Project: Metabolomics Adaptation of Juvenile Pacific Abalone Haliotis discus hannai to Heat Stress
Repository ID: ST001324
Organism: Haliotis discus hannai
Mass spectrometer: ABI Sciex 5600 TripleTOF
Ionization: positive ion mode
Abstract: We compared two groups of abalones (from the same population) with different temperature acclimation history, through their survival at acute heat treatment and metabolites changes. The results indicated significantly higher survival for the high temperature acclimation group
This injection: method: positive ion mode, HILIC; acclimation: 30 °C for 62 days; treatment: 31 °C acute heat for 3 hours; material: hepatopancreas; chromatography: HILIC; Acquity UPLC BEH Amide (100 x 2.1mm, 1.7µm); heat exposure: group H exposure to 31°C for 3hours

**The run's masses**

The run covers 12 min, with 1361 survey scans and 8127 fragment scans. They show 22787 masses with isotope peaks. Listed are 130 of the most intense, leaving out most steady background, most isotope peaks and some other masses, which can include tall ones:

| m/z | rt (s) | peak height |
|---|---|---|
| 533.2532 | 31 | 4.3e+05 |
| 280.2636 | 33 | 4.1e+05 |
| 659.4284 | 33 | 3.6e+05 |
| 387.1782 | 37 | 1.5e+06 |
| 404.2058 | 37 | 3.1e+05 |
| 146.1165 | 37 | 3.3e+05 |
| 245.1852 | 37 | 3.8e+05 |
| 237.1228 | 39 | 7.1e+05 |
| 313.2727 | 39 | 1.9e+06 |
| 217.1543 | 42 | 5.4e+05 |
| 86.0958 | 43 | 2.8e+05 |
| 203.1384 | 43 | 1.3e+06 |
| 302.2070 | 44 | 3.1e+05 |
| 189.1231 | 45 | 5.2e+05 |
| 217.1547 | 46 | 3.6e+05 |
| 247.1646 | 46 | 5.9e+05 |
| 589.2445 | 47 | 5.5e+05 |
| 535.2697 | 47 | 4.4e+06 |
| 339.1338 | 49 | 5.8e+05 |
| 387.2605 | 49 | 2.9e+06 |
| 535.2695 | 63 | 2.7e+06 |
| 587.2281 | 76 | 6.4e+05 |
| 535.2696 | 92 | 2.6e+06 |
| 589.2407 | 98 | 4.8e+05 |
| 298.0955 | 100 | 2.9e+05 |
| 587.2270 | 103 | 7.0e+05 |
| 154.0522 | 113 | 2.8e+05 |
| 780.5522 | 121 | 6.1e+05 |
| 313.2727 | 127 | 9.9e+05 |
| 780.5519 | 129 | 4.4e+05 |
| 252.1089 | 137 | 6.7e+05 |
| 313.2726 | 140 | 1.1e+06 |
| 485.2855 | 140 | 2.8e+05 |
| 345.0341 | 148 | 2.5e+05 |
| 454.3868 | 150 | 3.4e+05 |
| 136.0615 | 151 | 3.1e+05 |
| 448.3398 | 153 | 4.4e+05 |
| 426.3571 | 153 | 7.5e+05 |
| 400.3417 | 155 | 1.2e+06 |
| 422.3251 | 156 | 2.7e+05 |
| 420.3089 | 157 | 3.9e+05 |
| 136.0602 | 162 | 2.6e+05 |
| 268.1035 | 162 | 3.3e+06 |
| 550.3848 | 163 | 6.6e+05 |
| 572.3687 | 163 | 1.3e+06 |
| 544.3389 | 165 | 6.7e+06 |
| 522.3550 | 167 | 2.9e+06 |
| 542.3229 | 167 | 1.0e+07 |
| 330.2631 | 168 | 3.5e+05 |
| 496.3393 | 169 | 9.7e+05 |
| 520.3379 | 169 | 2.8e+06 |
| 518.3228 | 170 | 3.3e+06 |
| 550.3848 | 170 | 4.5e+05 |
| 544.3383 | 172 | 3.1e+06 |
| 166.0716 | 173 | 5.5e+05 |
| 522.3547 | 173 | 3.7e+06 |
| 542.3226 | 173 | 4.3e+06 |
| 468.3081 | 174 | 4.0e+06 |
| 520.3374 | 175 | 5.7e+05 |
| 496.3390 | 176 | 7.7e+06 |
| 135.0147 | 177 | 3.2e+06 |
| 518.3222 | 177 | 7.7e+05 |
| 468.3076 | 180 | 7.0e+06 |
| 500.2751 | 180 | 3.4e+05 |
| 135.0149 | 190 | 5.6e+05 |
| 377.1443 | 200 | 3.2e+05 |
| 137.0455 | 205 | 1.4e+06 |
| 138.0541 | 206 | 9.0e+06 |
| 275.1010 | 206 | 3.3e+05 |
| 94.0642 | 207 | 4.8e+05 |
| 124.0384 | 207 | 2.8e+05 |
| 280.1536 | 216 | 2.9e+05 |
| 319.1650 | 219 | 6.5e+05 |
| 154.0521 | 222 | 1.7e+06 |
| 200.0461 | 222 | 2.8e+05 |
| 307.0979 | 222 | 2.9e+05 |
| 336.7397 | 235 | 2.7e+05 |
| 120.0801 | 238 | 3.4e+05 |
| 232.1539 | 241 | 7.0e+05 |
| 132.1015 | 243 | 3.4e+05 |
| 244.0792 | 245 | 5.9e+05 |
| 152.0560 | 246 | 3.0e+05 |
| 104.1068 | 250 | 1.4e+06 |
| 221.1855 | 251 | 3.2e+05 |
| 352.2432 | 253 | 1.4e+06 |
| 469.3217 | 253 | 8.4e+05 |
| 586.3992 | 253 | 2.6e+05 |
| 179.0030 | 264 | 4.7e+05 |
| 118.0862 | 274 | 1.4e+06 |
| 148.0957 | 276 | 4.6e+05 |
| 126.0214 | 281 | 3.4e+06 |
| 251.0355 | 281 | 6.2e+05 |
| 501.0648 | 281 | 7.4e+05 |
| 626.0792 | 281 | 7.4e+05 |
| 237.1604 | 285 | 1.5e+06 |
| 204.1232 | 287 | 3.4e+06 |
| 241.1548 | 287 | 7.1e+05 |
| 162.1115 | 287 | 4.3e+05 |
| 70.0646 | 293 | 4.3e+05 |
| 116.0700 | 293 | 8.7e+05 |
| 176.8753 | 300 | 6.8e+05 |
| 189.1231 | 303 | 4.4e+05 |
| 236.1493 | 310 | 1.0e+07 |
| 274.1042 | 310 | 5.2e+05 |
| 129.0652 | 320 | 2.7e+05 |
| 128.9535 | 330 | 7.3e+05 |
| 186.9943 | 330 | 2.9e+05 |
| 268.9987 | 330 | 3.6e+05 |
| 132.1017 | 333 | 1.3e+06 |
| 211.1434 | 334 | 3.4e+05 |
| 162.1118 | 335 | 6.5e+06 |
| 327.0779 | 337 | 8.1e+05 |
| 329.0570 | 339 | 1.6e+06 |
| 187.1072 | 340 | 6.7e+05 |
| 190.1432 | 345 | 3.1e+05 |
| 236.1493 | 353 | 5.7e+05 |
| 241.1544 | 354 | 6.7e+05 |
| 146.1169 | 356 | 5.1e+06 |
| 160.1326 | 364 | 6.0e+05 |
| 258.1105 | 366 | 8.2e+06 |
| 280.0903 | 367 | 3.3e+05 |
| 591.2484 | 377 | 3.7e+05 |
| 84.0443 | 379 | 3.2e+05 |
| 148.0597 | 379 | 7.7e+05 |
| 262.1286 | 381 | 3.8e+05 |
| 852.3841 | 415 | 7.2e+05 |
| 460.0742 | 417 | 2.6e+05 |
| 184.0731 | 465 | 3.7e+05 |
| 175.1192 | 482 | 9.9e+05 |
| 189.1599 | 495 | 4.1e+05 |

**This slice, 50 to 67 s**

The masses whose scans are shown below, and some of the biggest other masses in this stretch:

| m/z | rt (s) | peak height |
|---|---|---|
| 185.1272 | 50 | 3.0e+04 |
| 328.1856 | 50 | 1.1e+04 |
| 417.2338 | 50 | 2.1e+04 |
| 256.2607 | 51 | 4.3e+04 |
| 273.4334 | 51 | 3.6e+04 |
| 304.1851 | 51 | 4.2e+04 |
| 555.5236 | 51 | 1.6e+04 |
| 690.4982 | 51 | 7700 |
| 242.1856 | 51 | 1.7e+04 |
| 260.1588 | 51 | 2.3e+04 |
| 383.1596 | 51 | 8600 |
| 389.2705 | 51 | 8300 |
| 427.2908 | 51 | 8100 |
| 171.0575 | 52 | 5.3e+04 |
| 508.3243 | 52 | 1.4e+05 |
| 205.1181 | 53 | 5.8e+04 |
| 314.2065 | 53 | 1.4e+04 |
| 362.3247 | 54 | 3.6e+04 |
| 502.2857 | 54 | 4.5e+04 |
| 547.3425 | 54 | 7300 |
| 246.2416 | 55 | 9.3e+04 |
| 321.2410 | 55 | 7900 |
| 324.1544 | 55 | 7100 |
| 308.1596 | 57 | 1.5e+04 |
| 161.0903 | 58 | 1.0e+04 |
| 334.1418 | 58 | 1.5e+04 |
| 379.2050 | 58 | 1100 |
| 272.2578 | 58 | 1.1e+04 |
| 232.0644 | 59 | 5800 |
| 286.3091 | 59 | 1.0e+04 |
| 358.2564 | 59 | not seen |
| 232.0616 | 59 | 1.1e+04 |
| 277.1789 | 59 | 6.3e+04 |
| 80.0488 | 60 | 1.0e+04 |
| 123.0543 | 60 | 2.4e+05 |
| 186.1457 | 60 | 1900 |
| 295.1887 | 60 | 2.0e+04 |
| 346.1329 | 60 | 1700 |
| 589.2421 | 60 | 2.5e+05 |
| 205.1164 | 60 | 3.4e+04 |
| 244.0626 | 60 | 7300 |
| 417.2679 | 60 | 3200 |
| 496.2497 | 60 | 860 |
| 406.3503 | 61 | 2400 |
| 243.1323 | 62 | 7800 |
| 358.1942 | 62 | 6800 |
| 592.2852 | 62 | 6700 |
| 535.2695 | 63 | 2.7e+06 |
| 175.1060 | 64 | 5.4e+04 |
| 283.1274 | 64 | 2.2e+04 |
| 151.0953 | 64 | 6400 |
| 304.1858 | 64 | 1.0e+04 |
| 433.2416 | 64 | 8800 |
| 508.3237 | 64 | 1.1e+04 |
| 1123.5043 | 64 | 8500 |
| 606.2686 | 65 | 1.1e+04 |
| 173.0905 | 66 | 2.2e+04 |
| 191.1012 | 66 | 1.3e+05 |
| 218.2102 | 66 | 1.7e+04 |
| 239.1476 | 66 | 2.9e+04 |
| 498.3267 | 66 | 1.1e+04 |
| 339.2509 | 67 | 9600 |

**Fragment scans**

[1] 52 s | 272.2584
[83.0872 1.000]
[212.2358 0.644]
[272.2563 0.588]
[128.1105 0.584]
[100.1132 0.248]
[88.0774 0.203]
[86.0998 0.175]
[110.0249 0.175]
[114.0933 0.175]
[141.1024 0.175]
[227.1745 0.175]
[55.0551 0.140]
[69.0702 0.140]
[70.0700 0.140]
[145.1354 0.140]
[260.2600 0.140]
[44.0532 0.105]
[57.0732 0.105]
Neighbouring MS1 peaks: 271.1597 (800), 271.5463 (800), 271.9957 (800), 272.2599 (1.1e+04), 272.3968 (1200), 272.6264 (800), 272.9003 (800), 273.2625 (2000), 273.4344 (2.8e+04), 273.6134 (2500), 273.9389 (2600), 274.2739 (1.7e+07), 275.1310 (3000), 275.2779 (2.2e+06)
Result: Low-mass fragments fit 100.1132 C6H14N+, 88.0774 C4H10NO+, 83.0872 C6H11+, 69.0702 C5H9+, 55.0551 C4H7+. No confident formula. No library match.

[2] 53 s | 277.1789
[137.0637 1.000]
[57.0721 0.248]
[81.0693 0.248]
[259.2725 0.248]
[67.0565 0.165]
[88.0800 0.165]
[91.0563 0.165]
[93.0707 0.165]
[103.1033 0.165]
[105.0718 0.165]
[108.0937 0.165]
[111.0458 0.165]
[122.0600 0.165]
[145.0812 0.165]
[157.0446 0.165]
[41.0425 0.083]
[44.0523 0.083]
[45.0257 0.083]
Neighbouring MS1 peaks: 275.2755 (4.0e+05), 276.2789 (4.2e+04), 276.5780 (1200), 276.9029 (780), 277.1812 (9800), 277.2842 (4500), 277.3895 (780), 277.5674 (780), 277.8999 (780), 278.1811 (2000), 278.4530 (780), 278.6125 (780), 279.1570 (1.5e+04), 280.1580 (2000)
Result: Ion formula probably C17H25O3+. Some main peaks are unassigned, so the spectrum may be mixed.

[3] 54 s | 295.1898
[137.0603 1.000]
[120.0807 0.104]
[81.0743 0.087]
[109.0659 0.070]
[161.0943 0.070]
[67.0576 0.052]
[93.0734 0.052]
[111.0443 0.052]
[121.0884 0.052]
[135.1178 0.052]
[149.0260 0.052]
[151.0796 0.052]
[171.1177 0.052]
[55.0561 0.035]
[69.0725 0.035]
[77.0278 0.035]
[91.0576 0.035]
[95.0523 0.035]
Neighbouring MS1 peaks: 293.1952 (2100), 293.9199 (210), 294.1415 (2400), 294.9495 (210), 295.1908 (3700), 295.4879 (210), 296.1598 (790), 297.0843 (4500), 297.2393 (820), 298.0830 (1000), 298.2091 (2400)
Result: No confident formula. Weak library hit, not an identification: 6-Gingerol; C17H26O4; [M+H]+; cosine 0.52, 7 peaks.

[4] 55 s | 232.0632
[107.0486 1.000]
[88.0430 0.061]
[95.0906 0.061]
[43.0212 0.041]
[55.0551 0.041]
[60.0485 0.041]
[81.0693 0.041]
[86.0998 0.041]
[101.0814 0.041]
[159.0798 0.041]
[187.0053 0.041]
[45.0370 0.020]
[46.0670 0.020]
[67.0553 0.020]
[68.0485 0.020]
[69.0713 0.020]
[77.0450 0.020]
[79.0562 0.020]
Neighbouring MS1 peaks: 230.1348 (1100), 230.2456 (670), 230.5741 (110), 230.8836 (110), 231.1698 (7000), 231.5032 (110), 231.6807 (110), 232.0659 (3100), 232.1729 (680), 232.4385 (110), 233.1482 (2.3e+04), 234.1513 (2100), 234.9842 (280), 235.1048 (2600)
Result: Ranked ion formulas (unconfirmed): C9H14NO4S+ 0.15. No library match.

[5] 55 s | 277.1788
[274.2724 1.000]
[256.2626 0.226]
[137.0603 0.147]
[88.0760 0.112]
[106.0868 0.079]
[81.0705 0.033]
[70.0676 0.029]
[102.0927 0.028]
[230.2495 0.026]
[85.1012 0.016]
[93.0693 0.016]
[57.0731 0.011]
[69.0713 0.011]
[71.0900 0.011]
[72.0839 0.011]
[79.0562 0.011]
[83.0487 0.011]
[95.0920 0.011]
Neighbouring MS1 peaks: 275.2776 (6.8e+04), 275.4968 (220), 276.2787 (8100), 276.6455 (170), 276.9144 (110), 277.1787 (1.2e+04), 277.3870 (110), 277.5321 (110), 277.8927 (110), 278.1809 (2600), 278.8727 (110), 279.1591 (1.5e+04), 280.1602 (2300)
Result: Ion formula probably C17H25O3+. Another ion of the same compound would help confirm this. Some main peaks are unassigned, so the spectrum may be mixed.

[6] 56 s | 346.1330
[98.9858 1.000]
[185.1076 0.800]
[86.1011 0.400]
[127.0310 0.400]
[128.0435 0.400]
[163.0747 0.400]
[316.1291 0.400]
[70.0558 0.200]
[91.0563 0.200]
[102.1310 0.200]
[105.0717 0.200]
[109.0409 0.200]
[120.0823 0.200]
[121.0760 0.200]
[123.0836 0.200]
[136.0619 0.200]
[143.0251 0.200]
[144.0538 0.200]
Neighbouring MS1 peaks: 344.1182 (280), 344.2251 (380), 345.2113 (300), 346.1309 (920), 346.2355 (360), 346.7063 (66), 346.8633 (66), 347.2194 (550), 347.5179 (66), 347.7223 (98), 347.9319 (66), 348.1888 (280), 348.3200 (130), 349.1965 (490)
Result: [M+Na]+ of C15H21N3O5; a weak lead is Phe-Ser-Ala, CC(NC(=O)C(CO)NC(=O)C(N)Cc1ccccc1)C(=O)O or something close to it. Another ion of the same compound would help confirm this.
Annotated peaks: m/z 91.0563 C7H7+ | m/z 105.0717 C8H9+ | m/z 109.0409 C5H5N2O+ | m/z 120.0823 C8H10N+ | m/z 136.0619 C4H10NO4+ | m/z 144.0538 C6H7N3Na+ | m/z 163.0747 C8H12NaO2+ (loss of C7H9N3O3) | m/z 316.1291 C14H19N3NaO4+ (loss of CH2O)

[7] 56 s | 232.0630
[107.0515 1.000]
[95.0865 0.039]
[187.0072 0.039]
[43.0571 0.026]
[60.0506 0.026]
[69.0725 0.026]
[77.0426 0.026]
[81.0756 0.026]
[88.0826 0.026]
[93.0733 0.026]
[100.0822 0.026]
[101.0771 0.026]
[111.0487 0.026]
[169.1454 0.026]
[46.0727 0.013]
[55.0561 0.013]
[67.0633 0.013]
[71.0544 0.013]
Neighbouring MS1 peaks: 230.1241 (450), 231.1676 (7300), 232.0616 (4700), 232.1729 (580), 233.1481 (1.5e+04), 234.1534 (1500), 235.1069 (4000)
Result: Ranked ion formulas (unconfirmed): C12H11ClN3+ 0.41; C9H14NO4S+ 0.13. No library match.

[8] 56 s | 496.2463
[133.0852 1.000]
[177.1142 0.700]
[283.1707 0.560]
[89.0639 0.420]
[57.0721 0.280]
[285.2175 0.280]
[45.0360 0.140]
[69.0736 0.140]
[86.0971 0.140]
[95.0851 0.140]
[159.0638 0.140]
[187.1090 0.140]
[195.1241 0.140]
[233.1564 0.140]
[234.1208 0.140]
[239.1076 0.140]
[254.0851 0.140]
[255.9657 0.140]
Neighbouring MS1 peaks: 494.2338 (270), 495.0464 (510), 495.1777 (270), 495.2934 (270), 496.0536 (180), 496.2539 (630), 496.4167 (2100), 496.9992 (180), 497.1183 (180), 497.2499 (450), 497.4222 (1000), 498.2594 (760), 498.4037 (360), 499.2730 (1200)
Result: Low-mass fragments fit 86.0971 C5H12N+. No confident formula. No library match.

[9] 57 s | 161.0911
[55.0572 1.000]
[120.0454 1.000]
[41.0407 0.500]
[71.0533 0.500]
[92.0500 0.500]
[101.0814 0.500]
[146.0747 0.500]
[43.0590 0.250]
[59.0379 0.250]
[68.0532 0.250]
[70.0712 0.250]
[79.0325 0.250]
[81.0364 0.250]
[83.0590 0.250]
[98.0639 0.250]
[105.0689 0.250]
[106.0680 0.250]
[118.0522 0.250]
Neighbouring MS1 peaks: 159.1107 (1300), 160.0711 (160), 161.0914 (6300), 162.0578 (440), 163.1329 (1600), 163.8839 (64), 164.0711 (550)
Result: Ion formula probably C6H13N2O3+. This spectrum alone may not be enough to confirm it. Some main peaks are unassigned, so the spectrum may be mixed.

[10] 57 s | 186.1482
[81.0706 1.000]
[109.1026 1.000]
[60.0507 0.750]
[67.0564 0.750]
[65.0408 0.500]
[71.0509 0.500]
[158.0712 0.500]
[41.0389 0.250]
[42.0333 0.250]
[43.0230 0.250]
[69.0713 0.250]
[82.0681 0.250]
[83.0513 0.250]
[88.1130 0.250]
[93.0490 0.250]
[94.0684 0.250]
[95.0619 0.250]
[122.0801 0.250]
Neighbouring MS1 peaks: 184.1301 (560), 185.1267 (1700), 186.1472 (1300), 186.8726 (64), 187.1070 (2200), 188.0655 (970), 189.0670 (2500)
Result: Ion formula probably C10H20NO2+. Some main peaks are unassigned, so the spectrum may be mixed.

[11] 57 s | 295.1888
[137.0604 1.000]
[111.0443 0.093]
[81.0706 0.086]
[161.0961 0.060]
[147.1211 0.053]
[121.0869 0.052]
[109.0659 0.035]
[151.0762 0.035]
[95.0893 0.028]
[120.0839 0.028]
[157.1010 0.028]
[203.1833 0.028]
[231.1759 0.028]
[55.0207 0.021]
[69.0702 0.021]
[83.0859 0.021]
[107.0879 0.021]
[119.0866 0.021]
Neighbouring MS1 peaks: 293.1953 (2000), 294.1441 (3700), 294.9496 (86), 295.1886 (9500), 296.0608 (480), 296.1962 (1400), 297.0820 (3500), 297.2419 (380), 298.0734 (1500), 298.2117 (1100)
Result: Ion C17H27O4+, likely [M+H]+ of C17H26O4; structure open.
Annotated peaks: m/z 81.0706 C6H9+ | m/z 111.0443 C6H7O2+ (loss of C11H20O2) | m/z 121.0869 C5H13O3+ (loss of C12H14O) | m/z 137.0604 C8H9O2+ (loss of C9H18O2) | m/z 161.0961 C11H13O+ (loss of C6H14O3)

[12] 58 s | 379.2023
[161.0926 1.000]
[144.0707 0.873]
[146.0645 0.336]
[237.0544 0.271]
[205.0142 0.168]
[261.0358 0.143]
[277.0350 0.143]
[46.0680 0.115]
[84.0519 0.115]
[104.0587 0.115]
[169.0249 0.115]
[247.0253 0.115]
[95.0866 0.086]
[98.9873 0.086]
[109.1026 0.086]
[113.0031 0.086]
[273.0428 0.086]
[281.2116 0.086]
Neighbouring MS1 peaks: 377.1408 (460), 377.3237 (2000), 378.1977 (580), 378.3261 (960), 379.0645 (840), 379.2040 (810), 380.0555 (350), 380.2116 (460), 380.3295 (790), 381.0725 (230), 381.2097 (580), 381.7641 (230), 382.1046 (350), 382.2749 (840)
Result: Low-mass fragments fit 161.0926 C6H13N2O3+, 109.1026 C8H13+, 95.0866 C7H11+. No confident formula. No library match. The spectrum may be mixed.

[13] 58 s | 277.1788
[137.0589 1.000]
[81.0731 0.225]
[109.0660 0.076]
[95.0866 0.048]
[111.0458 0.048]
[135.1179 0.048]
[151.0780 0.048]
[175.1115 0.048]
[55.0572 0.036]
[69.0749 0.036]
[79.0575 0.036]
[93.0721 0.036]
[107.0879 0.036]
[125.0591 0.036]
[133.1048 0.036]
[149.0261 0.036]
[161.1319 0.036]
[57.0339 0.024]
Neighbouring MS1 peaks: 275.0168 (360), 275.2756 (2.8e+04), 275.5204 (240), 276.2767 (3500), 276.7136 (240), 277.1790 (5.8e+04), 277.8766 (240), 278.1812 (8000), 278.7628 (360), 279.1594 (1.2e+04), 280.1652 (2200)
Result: Ion formula probably C17H25O3+. Another ion of the same compound would help confirm this.

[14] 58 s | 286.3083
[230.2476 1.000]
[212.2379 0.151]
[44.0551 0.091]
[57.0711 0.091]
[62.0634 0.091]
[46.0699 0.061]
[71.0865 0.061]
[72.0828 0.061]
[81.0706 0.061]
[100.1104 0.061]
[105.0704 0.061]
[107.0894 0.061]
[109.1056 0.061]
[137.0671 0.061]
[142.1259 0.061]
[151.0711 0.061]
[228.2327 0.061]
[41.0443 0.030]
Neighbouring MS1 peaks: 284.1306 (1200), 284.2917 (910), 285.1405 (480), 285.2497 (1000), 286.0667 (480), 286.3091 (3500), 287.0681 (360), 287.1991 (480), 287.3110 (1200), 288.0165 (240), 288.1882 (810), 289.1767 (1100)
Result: Losses from the precursor: C4H8 to 230.2476. Low-mass fragments fit 81.0706 C6H9+, 72.0828 C4H10N+, 71.0865 C5H11+, 57.0711 C4H9+. Ranked ion formulas (unconfirmed): C18H40NO+ 0.44. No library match.

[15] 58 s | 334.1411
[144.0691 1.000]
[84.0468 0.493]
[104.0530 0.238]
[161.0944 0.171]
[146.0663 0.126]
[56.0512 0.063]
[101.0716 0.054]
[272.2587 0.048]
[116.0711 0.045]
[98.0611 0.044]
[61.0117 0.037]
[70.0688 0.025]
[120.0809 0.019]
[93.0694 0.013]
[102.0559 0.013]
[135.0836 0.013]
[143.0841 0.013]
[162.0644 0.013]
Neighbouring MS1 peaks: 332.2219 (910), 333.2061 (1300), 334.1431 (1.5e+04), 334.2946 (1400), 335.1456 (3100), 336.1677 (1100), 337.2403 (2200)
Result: Ion C13H24N3O5S+, likely [M+H]+ of C13H23N3O5S; structure open. Class: Carboxylic acids and derivatives.
Annotated peaks: m/z 56.0512 C3H6N+ | m/z 98.0611 C5H8NO+ | m/z 101.0716 C4H9N2O+ | m/z 104.0530 C4H10NS+ | m/z 116.0711 C5H10NO2+ | m/z 161.0944 C6H13N2O3+ (loss of C7H11NO2S)
Candidates for C13H23N3O5S [M+H]+, with the chance of each: 0.22 COC(=O)C(CCC(N)=O)NC(=O)C(CCSC)NC(C)=O (in silico) | 0.78 not listed

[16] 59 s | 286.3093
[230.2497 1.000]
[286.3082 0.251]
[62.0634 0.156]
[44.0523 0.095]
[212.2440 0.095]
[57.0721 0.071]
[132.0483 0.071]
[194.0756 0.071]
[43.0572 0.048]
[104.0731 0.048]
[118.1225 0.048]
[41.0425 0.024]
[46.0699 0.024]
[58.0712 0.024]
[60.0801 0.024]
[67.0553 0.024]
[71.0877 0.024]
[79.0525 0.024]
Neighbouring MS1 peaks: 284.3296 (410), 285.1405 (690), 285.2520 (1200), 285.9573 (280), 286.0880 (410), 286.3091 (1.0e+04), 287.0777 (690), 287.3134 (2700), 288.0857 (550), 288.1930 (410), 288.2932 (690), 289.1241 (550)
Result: Ion formula probably C18H40NO+. This spectrum alone may not be enough to confirm it.
Annotated peaks: m/z 118.1225 C6H16NO+ (loss of C12H24) | m/z 230.2497 C14H32NO+ (loss of C4H8)

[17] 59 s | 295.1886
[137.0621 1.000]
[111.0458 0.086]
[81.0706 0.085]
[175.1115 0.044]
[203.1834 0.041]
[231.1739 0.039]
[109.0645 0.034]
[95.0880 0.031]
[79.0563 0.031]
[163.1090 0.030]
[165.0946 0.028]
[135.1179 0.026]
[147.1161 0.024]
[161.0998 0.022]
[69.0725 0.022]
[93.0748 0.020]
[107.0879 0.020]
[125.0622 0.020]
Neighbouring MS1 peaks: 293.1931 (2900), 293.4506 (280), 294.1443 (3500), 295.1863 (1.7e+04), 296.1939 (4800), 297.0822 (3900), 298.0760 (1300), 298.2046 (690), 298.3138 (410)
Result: Ion formula probably C17H27O4+. A better scan would help confirm this.
Annotated peaks: m/z 81.0706 C6H9+ | m/z 111.0458 C6H7O2+ (loss of C11H20O2) | m/z 137.0621 C8H9O2+ (loss of C9H18O2) | m/z 175.1115 C12H15O+ (loss of C5H12O3)

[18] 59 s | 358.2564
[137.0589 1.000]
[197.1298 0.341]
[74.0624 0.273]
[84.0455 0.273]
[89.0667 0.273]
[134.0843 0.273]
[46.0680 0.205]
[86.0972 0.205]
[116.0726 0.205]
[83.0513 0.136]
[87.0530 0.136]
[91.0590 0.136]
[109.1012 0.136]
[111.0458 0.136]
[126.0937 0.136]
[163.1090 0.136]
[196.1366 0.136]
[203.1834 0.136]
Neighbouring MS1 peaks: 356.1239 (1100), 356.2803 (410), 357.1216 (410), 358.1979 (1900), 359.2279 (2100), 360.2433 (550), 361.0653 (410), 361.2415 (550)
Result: Low-mass fragments fit 126.0937 C7H12NO+, 116.0726 C5H10NO2+, 86.0972 C5H12N+, 84.0455 C4H6NO+, 83.0513 C5H7O+. No confident formula. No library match.

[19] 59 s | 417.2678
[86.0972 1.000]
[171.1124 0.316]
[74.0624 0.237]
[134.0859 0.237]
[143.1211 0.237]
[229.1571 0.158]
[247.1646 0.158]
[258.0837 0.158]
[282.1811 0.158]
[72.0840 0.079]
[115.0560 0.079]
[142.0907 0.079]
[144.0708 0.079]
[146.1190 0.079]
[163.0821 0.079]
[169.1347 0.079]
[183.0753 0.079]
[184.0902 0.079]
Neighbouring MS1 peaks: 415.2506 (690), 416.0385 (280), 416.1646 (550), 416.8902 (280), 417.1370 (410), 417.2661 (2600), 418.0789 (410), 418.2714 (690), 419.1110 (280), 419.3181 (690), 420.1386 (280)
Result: Ion formula probably C19H37N4O6+. Another ion of the same compound would help confirm this.
Annotated peaks: m/z 86.0972 C5H12N+ | m/z 115.0560 C9H7+ | m/z 146.1190 C7H16NO2+ | m/z 169.1347 C9H17N2O+ | m/z 229.1571 C11H21N2O3+ (loss of C8H16N2O3)

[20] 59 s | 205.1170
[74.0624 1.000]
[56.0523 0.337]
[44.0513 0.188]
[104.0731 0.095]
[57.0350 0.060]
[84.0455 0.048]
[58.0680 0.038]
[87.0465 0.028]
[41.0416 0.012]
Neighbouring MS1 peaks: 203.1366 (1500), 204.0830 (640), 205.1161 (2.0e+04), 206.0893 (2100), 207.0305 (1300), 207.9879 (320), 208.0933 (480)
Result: No confident formula. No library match.

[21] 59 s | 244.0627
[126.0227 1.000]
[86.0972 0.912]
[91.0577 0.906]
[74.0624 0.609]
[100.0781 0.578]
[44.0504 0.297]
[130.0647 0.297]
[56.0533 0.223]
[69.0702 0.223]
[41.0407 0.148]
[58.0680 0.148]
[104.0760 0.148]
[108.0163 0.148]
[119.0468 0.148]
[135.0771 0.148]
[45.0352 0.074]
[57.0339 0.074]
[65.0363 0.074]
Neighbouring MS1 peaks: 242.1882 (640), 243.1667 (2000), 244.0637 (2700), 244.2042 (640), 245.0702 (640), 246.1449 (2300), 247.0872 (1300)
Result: Low-mass fragments fit 100.0781 C5H10NO+, 86.0972 C5H12N+, 69.0702 C5H9+, 57.0339 C3H5O+, 45.0352 C2H5O+, 44.0504 C2H6N+. Ranked ion formulas (unconfirmed): C10H14NO4S+ 0.36. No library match.

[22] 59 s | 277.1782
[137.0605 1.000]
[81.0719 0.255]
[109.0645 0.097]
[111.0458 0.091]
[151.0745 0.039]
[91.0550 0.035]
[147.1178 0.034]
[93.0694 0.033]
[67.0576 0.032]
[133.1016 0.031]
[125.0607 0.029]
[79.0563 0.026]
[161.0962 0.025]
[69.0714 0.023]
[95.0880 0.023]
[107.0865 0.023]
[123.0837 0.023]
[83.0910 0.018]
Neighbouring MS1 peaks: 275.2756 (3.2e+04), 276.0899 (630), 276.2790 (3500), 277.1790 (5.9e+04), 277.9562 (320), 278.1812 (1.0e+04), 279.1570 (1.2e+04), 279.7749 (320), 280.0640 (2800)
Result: The ion is C17H25O3+. Another ion of the same compound would help confirm this.
Annotated peaks: m/z 81.0719 C6H9+ (loss of C11H16O3) | m/z 109.0645 C7H9O+ (loss of C10H16O2) | m/z 111.0458 C6H7O2+ (loss of C11H18O) | m/z 137.0605 C8H9O2+ (loss of C9H16O)

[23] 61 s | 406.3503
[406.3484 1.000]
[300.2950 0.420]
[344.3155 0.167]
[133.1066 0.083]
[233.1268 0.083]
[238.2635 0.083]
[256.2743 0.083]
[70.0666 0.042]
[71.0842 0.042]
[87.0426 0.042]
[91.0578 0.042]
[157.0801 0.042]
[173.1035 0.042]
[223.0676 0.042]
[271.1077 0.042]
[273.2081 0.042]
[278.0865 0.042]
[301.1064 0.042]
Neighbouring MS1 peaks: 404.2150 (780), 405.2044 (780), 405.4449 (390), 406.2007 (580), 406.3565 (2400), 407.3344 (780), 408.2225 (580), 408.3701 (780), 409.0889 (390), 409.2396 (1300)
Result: Low-mass fragments fit 70.0666 C4H8N+. Ranked ion formulas (unconfirmed): C22H48NO5+ 0.35. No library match.

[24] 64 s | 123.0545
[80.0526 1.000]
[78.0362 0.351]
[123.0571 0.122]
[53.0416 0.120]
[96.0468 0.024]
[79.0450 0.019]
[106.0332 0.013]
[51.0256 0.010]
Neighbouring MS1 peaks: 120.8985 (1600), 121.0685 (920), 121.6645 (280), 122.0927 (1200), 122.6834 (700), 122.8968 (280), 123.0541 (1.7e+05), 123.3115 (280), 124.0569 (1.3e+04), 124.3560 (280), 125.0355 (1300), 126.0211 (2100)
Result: Ion formula probably C6H7N2O+. This spectrum alone may not be enough to confirm it. Some main peaks are unassigned, so the spectrum may be mixed.

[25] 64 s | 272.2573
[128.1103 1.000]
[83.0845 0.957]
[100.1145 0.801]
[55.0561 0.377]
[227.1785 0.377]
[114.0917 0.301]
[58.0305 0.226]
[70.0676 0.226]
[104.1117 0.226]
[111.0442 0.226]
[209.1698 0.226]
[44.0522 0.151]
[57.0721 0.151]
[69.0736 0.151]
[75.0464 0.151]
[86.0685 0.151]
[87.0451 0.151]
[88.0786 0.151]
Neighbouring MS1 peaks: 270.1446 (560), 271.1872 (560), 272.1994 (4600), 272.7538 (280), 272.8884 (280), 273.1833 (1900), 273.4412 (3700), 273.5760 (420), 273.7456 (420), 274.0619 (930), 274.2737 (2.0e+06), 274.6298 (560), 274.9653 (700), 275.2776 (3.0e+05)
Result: Ion formula probably C16H34NO2+. Some main peaks are unassigned, so the spectrum may be mixed.

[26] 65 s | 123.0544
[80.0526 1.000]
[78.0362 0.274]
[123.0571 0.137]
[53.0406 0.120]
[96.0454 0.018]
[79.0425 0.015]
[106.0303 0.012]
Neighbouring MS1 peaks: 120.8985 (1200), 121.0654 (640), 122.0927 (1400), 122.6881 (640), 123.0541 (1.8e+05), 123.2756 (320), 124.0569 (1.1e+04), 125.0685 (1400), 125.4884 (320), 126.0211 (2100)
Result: Ion formula probably C6H7N2O+. This spectrum alone may not be enough to confirm it. Some main peaks are unassigned, so the spectrum may be mixed.

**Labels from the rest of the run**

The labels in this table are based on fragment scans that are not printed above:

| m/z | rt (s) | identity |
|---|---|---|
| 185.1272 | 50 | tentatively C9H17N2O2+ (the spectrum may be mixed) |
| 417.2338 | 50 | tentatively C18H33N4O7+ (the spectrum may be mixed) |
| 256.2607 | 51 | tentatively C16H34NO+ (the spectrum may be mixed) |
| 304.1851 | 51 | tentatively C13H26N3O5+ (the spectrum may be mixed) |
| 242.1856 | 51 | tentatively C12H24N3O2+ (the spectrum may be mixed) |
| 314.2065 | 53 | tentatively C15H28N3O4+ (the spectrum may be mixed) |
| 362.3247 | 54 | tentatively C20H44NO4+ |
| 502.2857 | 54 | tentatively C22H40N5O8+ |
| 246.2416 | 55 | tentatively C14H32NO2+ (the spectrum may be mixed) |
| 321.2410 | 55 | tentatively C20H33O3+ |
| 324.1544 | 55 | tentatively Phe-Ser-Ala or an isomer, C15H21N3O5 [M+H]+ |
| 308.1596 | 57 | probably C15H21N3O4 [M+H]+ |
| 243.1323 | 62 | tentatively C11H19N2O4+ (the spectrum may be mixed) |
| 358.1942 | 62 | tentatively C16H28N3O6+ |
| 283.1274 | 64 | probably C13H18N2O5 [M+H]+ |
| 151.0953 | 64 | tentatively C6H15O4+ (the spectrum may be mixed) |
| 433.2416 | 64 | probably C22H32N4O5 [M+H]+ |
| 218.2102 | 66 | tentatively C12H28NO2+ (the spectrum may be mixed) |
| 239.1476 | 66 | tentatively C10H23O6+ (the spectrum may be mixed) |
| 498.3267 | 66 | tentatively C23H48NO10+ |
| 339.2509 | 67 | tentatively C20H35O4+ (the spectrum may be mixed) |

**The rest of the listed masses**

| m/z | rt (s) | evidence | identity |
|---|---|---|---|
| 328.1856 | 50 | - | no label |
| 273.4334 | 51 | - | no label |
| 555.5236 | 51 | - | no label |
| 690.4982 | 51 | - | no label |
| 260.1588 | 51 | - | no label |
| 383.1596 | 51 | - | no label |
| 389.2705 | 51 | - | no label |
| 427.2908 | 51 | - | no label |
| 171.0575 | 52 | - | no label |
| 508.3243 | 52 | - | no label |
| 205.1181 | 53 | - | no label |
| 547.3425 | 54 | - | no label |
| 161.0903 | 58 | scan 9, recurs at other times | tentatively C6H13N2O3+ (the spectrum may be mixed) (perhaps background, or a peak's tail) |
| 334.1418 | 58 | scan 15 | probably C13H23N3O5S [M+H]+ |
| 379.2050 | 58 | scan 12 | no label |
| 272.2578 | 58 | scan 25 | tentatively C16H34NO2+ (the spectrum may be mixed) |
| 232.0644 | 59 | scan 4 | no label |
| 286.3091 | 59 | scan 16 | tentatively C18H40NO+ |
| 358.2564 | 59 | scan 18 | no label |
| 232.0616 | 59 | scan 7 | no label |
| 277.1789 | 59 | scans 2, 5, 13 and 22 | tentatively C17H25O3+ (the spectrum may be mixed) |
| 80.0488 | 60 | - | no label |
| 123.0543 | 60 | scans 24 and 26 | tentatively C6H7N2O+ (the spectrum may be mixed) |
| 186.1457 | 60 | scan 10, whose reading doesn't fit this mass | no label |
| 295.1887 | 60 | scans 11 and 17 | probably C17H26O4 [M+H]+ |
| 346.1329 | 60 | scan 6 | tentatively Phe-Ser-Ala or an isomer, C15H21N3O5 [M+Na]+ |
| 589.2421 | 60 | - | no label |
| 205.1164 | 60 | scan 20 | no label |
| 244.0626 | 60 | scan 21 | no label |
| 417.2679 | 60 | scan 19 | tentatively C19H37N4O6+ |
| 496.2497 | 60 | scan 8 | no label |
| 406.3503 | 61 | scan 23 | no label |
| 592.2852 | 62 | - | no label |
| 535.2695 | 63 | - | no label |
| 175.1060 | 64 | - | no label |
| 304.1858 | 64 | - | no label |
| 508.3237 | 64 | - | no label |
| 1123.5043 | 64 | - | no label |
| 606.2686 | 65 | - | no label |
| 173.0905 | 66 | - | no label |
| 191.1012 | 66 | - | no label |